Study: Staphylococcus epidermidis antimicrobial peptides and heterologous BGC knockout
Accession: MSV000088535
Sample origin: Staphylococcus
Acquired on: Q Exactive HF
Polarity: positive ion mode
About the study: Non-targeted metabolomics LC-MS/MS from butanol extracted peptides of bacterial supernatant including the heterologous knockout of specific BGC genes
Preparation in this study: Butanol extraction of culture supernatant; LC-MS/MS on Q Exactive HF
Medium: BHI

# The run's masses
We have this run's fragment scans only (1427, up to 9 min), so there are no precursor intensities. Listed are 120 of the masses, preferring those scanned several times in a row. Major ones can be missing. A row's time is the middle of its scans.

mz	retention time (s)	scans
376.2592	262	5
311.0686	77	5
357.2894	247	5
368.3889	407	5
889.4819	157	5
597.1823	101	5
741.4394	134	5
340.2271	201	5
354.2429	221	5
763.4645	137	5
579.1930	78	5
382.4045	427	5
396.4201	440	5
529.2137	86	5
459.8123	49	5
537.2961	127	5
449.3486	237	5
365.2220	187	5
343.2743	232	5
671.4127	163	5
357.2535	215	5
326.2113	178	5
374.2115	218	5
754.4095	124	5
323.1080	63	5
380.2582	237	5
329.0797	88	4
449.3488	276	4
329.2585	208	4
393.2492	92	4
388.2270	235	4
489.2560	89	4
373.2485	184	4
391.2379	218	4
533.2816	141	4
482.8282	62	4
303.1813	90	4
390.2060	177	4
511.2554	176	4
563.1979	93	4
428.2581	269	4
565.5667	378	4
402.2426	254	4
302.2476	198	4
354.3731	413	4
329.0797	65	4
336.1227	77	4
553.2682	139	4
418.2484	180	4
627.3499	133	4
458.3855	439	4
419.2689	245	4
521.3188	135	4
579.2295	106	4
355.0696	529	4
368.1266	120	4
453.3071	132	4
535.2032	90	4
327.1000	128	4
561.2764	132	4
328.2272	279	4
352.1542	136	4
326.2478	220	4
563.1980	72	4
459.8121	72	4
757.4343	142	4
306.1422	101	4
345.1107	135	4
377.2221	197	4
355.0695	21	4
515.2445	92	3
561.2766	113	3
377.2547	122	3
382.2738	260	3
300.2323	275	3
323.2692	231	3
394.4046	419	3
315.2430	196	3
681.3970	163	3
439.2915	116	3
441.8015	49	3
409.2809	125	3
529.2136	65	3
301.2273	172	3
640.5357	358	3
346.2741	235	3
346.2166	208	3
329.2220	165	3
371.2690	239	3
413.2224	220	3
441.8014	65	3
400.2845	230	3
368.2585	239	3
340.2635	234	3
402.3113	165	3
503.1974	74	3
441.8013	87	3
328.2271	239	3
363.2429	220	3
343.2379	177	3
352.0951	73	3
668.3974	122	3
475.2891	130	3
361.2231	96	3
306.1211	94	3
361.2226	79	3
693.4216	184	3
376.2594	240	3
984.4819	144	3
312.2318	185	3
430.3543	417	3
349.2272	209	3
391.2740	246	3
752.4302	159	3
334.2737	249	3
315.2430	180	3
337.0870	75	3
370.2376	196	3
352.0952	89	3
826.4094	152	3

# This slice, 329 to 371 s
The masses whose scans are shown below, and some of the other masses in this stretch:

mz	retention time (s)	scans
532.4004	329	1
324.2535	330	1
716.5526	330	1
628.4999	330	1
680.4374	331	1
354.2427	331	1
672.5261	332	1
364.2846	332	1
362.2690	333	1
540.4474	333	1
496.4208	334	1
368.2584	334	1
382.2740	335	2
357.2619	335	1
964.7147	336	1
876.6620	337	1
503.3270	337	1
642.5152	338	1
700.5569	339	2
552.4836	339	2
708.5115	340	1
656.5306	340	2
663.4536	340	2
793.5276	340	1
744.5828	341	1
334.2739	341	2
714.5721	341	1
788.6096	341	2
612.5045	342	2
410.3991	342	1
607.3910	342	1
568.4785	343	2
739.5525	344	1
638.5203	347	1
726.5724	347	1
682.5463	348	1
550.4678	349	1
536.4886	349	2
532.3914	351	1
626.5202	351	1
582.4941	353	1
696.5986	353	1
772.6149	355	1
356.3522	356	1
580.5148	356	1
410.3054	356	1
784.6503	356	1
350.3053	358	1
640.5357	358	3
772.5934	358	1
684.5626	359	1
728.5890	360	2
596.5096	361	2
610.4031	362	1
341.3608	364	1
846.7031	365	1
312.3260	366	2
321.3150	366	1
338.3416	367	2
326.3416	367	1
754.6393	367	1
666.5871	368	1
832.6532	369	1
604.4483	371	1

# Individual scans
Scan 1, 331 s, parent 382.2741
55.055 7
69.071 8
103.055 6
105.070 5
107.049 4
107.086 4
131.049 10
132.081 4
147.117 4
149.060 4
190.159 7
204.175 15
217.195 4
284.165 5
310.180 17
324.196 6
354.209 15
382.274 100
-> Ion formula C25H36NO2+; adduct and structure open. (p = 0.98).
Peaks:
382.274 precursor
324.196 C21H26NO2+
310.180 C20H24NO2+
284.165 C18H22NO2+
217.195 C16H25+
204.175 C14H22N+
190.159 C13H20N+
149.060 C9H9O2+
147.117 C11H15+
132.081 C9H10N+
131.049 C9H7O+
107.086 C8H11+
107.049 C7H7O+
105.070 C8H9+
103.055 C8H7+
69.071 C5H9+
55.055 C4H7+

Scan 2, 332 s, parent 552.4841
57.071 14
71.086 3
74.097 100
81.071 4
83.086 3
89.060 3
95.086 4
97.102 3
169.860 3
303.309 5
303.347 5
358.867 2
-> Best ion formula, uncertain: C30H66NO7+. This spectrum alone may not be enough to confirm it. (p = 0.63).
Peaks:
57.071 C4H9+

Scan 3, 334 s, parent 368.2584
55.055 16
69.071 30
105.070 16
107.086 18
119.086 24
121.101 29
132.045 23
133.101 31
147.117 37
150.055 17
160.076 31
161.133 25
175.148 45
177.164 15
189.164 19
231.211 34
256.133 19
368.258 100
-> Ion formula C24H34NO2+; adduct and structure open. (p = 1.00).
Peaks:
368.258 precursor
231.211 C17H27+
189.164 C14H21+
177.164 C13H21+
175.148 C13H19+
161.133 C12H17+
160.076 C10H10NO+
150.055 C8H8NO2+
147.117 C11H15+
133.101 C10H13+
132.045 C8H6NO+
121.101 C9H13+
119.086 C9H11+
107.086 C8H11+
105.070 C8H9+
69.071 C5H9+
55.055 C4H7+

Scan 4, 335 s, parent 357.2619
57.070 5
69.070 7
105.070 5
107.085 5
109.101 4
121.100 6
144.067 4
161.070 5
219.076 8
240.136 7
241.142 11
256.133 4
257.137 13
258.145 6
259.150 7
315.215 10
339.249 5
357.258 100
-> Neutral losses: C3H6 to 315.215. Fragments with one fitting formula: 107.085 C8H11+, 69.070 C5H9+, 57.070 C4H9+.

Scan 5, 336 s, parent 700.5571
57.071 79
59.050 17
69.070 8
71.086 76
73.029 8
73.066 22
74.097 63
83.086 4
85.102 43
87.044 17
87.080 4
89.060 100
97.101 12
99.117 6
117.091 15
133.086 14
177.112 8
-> Ion formula C36H78NO11+; adduct and structure open. (p = 0.98). Class: Organooxygen compounds.
Peaks:
177.112 C8H17O4+
133.086 C6H13O3+
117.091 C6H13O2+
99.117 C7H15+
97.101 C7H13+
89.060 C4H9O2+
87.044 C4H7O2+
85.102 C6H13+
83.086 C6H11+
73.066 C4H9O+
73.029 C3H5O2+
71.086 C5H11+
69.070 C5H9+
59.050 C3H7O+
57.071 C4H9+

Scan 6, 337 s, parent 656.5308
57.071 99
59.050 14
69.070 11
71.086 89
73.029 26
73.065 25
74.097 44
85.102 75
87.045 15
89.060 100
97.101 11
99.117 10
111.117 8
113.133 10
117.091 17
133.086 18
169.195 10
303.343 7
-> Ion formula C34H74NO10+; adduct and structure open. (p = 0.99). Class: Organooxygen compounds.
Peaks:
169.195 C12H25+
117.091 C6H13O2+
113.133 C8H17+
111.117 C8H15+
99.117 C7H15+
97.101 C7H13+
87.045 C4H7O2+
85.102 C6H13+
73.065 C4H9O+
73.029 C3H5O2+
71.086 C5H11+
69.070 C5H9+
59.050 C3H7O+
57.071 C4H9+

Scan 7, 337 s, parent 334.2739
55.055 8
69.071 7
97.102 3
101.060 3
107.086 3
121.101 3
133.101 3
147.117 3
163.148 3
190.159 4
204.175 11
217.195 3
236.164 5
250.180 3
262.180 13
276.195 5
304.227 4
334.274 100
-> Ion formula C21H36NO2+; adduct and structure open. (p = 0.98).
Peaks:
334.274 precursor
304.227 C19H30NO2+
262.180 C16H24NO2+
250.180 C15H24NO2+
236.164 C14H22NO2+
217.195 C16H25+
204.175 C14H22N+
190.159 C13H20N+
163.148 C12H19+
147.117 C11H15+
133.101 C10H13+
121.101 C9H13+
107.086 C8H11+
101.060 C5H9O2+
97.102 C7H13+
69.071 C5H9+
55.055 C4H7+

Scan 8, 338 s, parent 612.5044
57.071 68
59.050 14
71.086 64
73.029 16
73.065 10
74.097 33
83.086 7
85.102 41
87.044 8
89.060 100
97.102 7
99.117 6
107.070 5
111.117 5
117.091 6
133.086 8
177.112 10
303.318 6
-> Ion formula C32H70NO9+; adduct and structure open. (p = 0.99). Class: Organooxygen compounds.
Peaks:
117.091 C6H13O2+
111.117 C8H15+
107.070 C4H11O3+
99.117 C7H15+
97.102 C7H13+
87.044 C4H7O2+
85.102 C6H13+
83.086 C6H11+
73.065 C4H9O+
73.029 C3H5O2+
71.086 C5H11+
59.050 C3H7O+
57.071 C4H9+

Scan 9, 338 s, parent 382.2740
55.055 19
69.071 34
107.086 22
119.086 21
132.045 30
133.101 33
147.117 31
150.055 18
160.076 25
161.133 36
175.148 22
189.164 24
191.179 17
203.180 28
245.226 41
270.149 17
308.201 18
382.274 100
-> Best ion formula, uncertain: C25H36NO2+. (p = 0.82).
Peaks:
382.274 precursor
308.201 C21H26NO+
270.149 C17H20NO2+
245.226 C18H29+
203.180 C15H23+
191.179 C14H23+
189.164 C14H21+
175.148 C13H19+
161.133 C12H17+
160.076 C10H10NO+
150.055 C8H8NO2+
147.117 C11H15+
133.101 C10H13+
132.045 C8H6NO+
119.086 C9H11+
107.086 C8H11+
69.071 C5H9+
55.055 C4H7+

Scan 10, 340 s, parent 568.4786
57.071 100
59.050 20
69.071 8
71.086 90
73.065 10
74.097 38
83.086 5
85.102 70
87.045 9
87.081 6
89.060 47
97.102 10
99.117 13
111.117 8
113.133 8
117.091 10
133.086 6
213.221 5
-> Ion formula C30H66NO8+; adduct and structure open. (p = 0.99). Class: Organooxygen compounds.
Peaks:
117.091 C6H13O2+
113.133 C8H17+
111.117 C8H15+
99.117 C7H15+
97.102 C7H13+
87.081 C5H11O+
87.045 C4H7O2+
85.102 C6H13+
83.086 C6H11+
73.065 C4H9O+
71.086 C5H11+
69.071 C5H9+
59.050 C3H7O+
57.071 C4H9+

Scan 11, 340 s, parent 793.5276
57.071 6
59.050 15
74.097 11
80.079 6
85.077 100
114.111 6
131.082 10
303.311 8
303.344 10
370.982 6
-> Fragments with one fitting formula: 131.082 C5H11N2O2+, 85.077 C4H9N2+, 74.097 C4H12N+.

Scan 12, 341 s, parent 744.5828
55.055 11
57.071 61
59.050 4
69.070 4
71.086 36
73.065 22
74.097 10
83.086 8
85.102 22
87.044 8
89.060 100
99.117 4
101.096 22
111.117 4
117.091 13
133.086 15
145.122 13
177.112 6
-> Ion C38H82NO12+, likely [M+NH4]+ of C38H78O12; structure open. (p = 0.98). Class: Organooxygen compounds.
Structure candidates for C38H78O12 [M+NH4]+, most likely first:
CCCCCCCCCCCCOCCOCCOCCOCCOCCOCCOCCOCCOCCOCCOCCOCCCC (0.48)
CCCCCCCCCCCCCCCCOCCOCCOCCOCCOCCOCCOCCOCCOCCOCCOCCO (0.14)
none of these (0.38)
Peaks:
177.112 C8H17O4+
145.122 C8H17O2+
133.086 C6H13O3+
117.091 C6H13O2+
101.096 C6H13O+
99.117 C7H15+
89.060 C4H9O2+
87.044 C4H7O2+
85.102 C6H13+
83.086 C6H11+
73.065 C4H9O+
71.086 C5H11+
57.071 C4H9+
55.055 C4H7+

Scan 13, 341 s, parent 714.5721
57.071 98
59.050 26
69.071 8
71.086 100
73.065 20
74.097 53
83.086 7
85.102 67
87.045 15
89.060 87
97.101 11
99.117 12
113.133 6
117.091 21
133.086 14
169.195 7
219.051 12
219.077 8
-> Ion formula C37H80NO11+; adduct and structure open. (p = 0.99). Class: Organooxygen compounds.
Peaks:
219.051 C8H11O7+
169.195 C12H25+
117.091 C6H13O2+
113.133 C8H17+
99.117 C7H15+
97.101 C7H13+
87.045 C4H7O2+
85.102 C6H13+
83.086 C6H11+
73.065 C4H9O+
71.086 C5H11+
69.071 C5H9+
59.050 C3H7O+
57.071 C4H9+

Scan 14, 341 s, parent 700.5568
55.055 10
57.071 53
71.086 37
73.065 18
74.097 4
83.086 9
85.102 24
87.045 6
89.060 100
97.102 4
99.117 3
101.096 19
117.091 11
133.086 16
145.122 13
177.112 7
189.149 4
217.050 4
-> Ion C36H78NO11+, likely [M+NH4]+ of C36H74O11; structure open. (p = 0.97). Class: Organooxygen compounds.
Structure candidates for C36H74O11 [M+NH4]+, most likely first:
CCCCCCCCCCCCCCCCOCCOCCOCCOCCOCCOCCOCCOCCOCCOCCO (0.51)
none of these (0.49)
Peaks:
177.112 C8H17O4+
145.122 C8H17O2+
133.086 C6H13O3+
117.091 C6H13O2+
101.096 C6H13O+
89.060 C4H9O2+
87.045 C4H7O2+
85.102 C6H13+
83.086 C6H11+
73.065 C4H9O+
71.086 C5H11+
57.071 C4H9+
55.055 C4H7+

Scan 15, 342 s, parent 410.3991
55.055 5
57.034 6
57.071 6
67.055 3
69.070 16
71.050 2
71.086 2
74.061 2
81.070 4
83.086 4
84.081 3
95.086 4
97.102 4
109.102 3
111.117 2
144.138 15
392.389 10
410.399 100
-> Ion C26H52NO2+, likely [M+H]+ of C26H51NO2; structure open. (p = 0.85).
Peaks:
410.399 precursor
392.389 C26H50NO+
144.138 C8H18NO+
111.117 C8H15+
109.102 C8H13+
97.102 C7H13+
95.086 C7H11+
84.081 C5H10N+
83.086 C6H11+
81.070 C6H9+
74.061 C3H8NO+
71.086 C5H11+
71.050 C4H7O+
69.070 C5H9+
67.055 C5H7+
57.071 C4H9+
57.034 C3H5O+
55.055 C4H7+

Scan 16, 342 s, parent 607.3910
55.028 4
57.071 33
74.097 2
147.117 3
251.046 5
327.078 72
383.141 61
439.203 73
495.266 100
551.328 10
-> Ion C38H56O4P+, likely [M+H]+ of C38H55O4P; structure open. (p = 0.97). Class: Organic phosphoric acids and derivatives.
Structure candidates for C38H55O4P [M+H]+, most likely first:
CC(C)(C)c1ccc(OP(=O)(Oc2ccc(C(C)(C)C)cc2C(C)(C)C)Oc2ccc(C(C)(C)C)cc2C(C)(C)C)cc1 (in silico) (0.15)
(2-tert-butylphenyl) bis(2,4-ditert-butylphenyl) phosphate, CC(C)(C)c1ccc(OP(=O)(Oc2ccccc2C(C)(C)C)Oc2ccc(C(C)(C)C)cc2C(C)(C)C)c(C(C)(C)C)c1 (0.14)
none of these (0.71)
Peaks:
495.266 C30H40O4P+
383.141 C22H24O4P+
57.071 C4H9+

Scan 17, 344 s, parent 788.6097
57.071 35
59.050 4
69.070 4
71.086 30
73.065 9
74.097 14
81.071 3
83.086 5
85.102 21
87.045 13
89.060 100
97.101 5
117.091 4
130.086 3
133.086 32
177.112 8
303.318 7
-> Ion C40H86NO13+, likely [M+NH4]+ of C40H82O13; structure open. (p = 0.98). Class: Organooxygen compounds.
Peaks:
177.112 C8H17O4+
133.086 C6H13O3+
97.101 C7H13+
89.060 C4H9O2+
87.045 C4H7O2+
85.102 C6H13+
83.086 C6H11+
73.065 C4H9O+
71.086 C5H11+
57.071 C4H9+

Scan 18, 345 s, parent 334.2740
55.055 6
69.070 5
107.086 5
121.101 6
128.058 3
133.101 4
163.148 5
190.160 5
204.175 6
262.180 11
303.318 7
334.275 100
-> Ion formula C21H36NO2+; adduct and structure open. (p = 0.96).
Peaks:
334.275 precursor
262.180 C16H24NO2+
204.175 C14H22N+
190.160 C13H20N+
163.148 C12H19+
133.101 C10H13+
121.101 C9H13+
107.086 C8H11+
69.070 C5H9+
55.055 C4H7+

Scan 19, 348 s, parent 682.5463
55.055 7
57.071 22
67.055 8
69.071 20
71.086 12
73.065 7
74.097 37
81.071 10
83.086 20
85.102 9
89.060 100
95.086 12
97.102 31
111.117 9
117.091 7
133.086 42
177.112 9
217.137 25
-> Ion formula C36H76NO10+; adduct and structure open. (p = 0.91). Class: Organooxygen compounds.
Peaks:
117.091 C6H13O2+
111.117 C8H15+
97.102 C7H13+
95.086 C7H11+
85.102 C6H13+
83.086 C6H11+
81.071 C6H9+
73.065 C4H9O+
71.086 C5H11+
69.071 C5H9+
67.055 C5H7+
57.071 C4H9+
55.055 C4H7+

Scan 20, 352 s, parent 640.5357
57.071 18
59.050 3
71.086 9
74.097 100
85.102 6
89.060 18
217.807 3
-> Ion formula C34H74NO9+; adduct and structure open. (p = 0.95). Class: Organooxygen compounds. This scan alone may not settle the call.
Peaks:
85.102 C6H13+
71.086 C5H11+
57.071 C4H9+

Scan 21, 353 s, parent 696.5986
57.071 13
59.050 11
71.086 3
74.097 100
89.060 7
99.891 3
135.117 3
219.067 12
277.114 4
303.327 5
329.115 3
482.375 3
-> Fragments with one fitting formula: 89.060 C4H9O2+, 74.097 C4H12N+.

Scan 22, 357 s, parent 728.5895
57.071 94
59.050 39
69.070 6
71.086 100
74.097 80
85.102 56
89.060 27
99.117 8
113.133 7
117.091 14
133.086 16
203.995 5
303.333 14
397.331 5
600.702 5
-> Ion formula C38H82NO11+; adduct and structure open. (p = 0.97). Class: Organooxygen compounds.
Peaks:
397.331 C24H45O4+
117.091 C6H13O2+
113.133 C8H17+
99.117 C7H15+
85.102 C6H13+
71.086 C5H11+
69.070 C5H9+
59.050 C3H7O+
57.071 C4H9+

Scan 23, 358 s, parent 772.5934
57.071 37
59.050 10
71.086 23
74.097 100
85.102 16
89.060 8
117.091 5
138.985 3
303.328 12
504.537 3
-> Fragments with one fitting formula: 89.060 C4H9O2+, 85.102 C6H13+, 74.097 C4H12N+.

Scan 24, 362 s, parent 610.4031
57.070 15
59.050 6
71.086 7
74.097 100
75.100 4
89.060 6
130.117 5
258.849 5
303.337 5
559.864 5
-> Fragments with one fitting formula: 89.060 C4H9O2+, 74.097 C4H12N+, 71.086 C5H11+, 59.050 C3H7O+, 57.070 C4H9+.

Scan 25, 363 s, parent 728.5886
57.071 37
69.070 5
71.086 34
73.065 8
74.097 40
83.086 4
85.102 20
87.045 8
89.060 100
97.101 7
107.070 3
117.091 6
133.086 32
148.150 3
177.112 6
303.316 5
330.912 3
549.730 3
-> Ion formula C38H82NO11+; adduct and structure open. (p = 0.94). Class: Organooxygen compounds.
Peaks:
117.091 C6H13O2+
97.101 C7H13+
87.045 C4H7O2+
85.102 C6H13+
83.086 C6H11+
73.065 C4H9O+
71.086 C5H11+
69.070 C5H9+
57.071 C4H9+

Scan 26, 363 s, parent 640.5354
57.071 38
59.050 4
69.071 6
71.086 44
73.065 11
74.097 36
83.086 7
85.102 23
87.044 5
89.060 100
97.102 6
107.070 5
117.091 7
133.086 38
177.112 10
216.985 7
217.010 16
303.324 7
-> Ion formula C34H74NO9+; adduct and structure open. (p = 0.98). Class: Organooxygen compounds.
Peaks:
117.091 C6H13O2+
107.070 C4H11O3+
97.102 C7H13+
87.044 C4H7O2+
85.102 C6H13+
83.086 C6H11+
73.065 C4H9O+
71.086 C5H11+
69.071 C5H9+
59.050 C3H7O+
57.071 C4H9+

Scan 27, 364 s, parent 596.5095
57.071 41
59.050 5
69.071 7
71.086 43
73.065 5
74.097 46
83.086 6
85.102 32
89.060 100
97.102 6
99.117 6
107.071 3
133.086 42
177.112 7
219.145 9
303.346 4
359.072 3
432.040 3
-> Best ion formula, uncertain: C32H70NO8+. (p = 0.86). Class: Organooxygen compounds.
Peaks:
99.117 C7H15+
97.102 C7H13+
85.102 C6H13+
83.086 C6H11+
73.065 C4H9O+
71.086 C5H11+
69.071 C5H9+
59.050 C3H7O+
57.071 C4H9+

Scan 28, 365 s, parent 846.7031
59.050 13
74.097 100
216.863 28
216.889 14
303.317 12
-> Fragments with one fitting formula: 74.097 C4H12N+, 59.050 C3H7O+.

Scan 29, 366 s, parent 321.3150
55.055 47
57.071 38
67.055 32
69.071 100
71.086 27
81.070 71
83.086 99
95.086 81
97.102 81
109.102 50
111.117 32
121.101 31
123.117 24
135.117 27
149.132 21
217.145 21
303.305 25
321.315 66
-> Ion formula C22H41O+; adduct and structure open. (p = 1.00). Class: Fatty Acyls.
Peaks:
321.315 precursor
303.305 C22H39+
149.132 C11H17+
135.117 C10H15+
123.117 C9H15+
121.101 C9H13+
111.117 C8H15+
109.102 C8H13+
97.102 C7H13+
95.086 C7H11+
83.086 C6H11+
81.070 C6H9+
71.086 C5H11+
69.071 C5H9+
67.055 C5H7+
57.071 C4H9+
55.055 C4H7+

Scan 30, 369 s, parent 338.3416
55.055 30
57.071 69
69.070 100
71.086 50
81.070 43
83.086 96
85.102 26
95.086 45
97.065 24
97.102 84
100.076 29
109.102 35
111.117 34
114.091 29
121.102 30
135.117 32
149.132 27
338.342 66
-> Ion C22H44NO+, likely [M+H]+ of C22H43NO; structure open. (p = 0.94). Class: Fatty Acyls.
Peaks:
338.342 precursor
149.132 C11H17+
135.117 C10H15+
121.102 C9H13+
114.091 C6H12NO+
111.117 C8H15+
109.102 C8H13+
100.076 C5H10NO+
97.102 C7H13+
97.065 C6H9O+
95.086 C7H11+
85.102 C6H13+
83.086 C6H11+
81.070 C6H9+
71.086 C5H11+
69.070 C5H9+
57.071 C4H9+
55.055 C4H7+

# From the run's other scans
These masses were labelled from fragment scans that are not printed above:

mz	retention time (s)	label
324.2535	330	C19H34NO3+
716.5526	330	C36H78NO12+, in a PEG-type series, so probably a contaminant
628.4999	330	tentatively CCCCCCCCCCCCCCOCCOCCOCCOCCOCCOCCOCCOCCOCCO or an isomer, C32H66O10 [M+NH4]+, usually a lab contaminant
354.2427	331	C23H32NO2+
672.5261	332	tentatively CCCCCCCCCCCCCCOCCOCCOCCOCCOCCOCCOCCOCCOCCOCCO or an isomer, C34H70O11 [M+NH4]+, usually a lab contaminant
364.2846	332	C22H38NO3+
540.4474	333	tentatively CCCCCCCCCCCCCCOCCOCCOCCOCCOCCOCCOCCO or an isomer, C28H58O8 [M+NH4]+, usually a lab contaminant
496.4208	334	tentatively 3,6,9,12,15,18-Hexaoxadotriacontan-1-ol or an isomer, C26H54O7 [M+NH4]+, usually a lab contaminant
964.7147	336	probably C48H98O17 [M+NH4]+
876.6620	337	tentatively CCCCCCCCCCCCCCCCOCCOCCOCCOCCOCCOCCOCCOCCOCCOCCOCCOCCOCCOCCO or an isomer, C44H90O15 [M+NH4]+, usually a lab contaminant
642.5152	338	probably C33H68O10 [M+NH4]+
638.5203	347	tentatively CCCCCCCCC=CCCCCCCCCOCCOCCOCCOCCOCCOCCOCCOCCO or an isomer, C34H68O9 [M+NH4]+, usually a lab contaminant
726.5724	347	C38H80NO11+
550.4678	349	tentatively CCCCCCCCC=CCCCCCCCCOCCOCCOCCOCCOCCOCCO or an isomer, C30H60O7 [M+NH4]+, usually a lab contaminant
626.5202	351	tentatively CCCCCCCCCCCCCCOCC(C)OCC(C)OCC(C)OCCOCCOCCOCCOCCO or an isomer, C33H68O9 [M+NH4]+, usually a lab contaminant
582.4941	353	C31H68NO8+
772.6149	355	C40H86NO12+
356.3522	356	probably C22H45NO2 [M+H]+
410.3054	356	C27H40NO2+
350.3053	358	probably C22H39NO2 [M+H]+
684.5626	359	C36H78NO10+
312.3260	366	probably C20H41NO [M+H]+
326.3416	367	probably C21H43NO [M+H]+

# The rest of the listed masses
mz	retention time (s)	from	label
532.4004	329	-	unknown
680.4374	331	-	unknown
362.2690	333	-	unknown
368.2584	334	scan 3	C24H34NO2+
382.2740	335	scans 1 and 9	C25H36NO2+
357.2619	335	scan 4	unknown
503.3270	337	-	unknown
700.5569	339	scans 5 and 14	probably C36H74O11 [M+NH4]+, in a PEG-type series, so probably a contaminant
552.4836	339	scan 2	tentatively C30H66NO7+
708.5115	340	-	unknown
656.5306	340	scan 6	C34H74NO10+, in a PEG-type series, so probably a contaminant
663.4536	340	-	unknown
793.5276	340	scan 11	unknown
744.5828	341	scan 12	probably C38H78O12 [M+NH4]+, in a PEG-type series, so probably a contaminant
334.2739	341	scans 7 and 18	C21H36NO2+
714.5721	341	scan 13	C37H80NO11+
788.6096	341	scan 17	probably C40H82O13 [M+NH4]+, in a PEG-type series, so probably a contaminant
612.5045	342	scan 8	C32H70NO9+, in a PEG-type series, so probably a contaminant
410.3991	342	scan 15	probably C26H51NO2 [M+H]+
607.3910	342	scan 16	probably C38H55O4P [M+H]+
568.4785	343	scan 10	C30H66NO8+, in a PEG-type series, so probably a contaminant
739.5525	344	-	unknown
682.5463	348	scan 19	C36H76NO10+
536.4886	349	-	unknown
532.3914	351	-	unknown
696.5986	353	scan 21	unknown
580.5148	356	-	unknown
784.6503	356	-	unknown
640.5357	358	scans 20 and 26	probably C34H74NO9+
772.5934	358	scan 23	unknown
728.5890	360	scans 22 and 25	C38H82NO11+
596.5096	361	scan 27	tentatively C32H70NO8+
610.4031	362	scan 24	unknown
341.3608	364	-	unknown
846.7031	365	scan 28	unknown
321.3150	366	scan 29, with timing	probably [M+H-NH3]+ of the molecule that gives 338.3416 (C22H43NO)
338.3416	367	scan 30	probably C22H43NO [M+H]+
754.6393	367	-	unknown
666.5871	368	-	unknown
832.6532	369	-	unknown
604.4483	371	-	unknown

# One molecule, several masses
- At 367 s, 2 masses probably come from one molecule, C22H43NO: 338.3416 [M+H]+ and 321.3150 [M+H-NH3]+.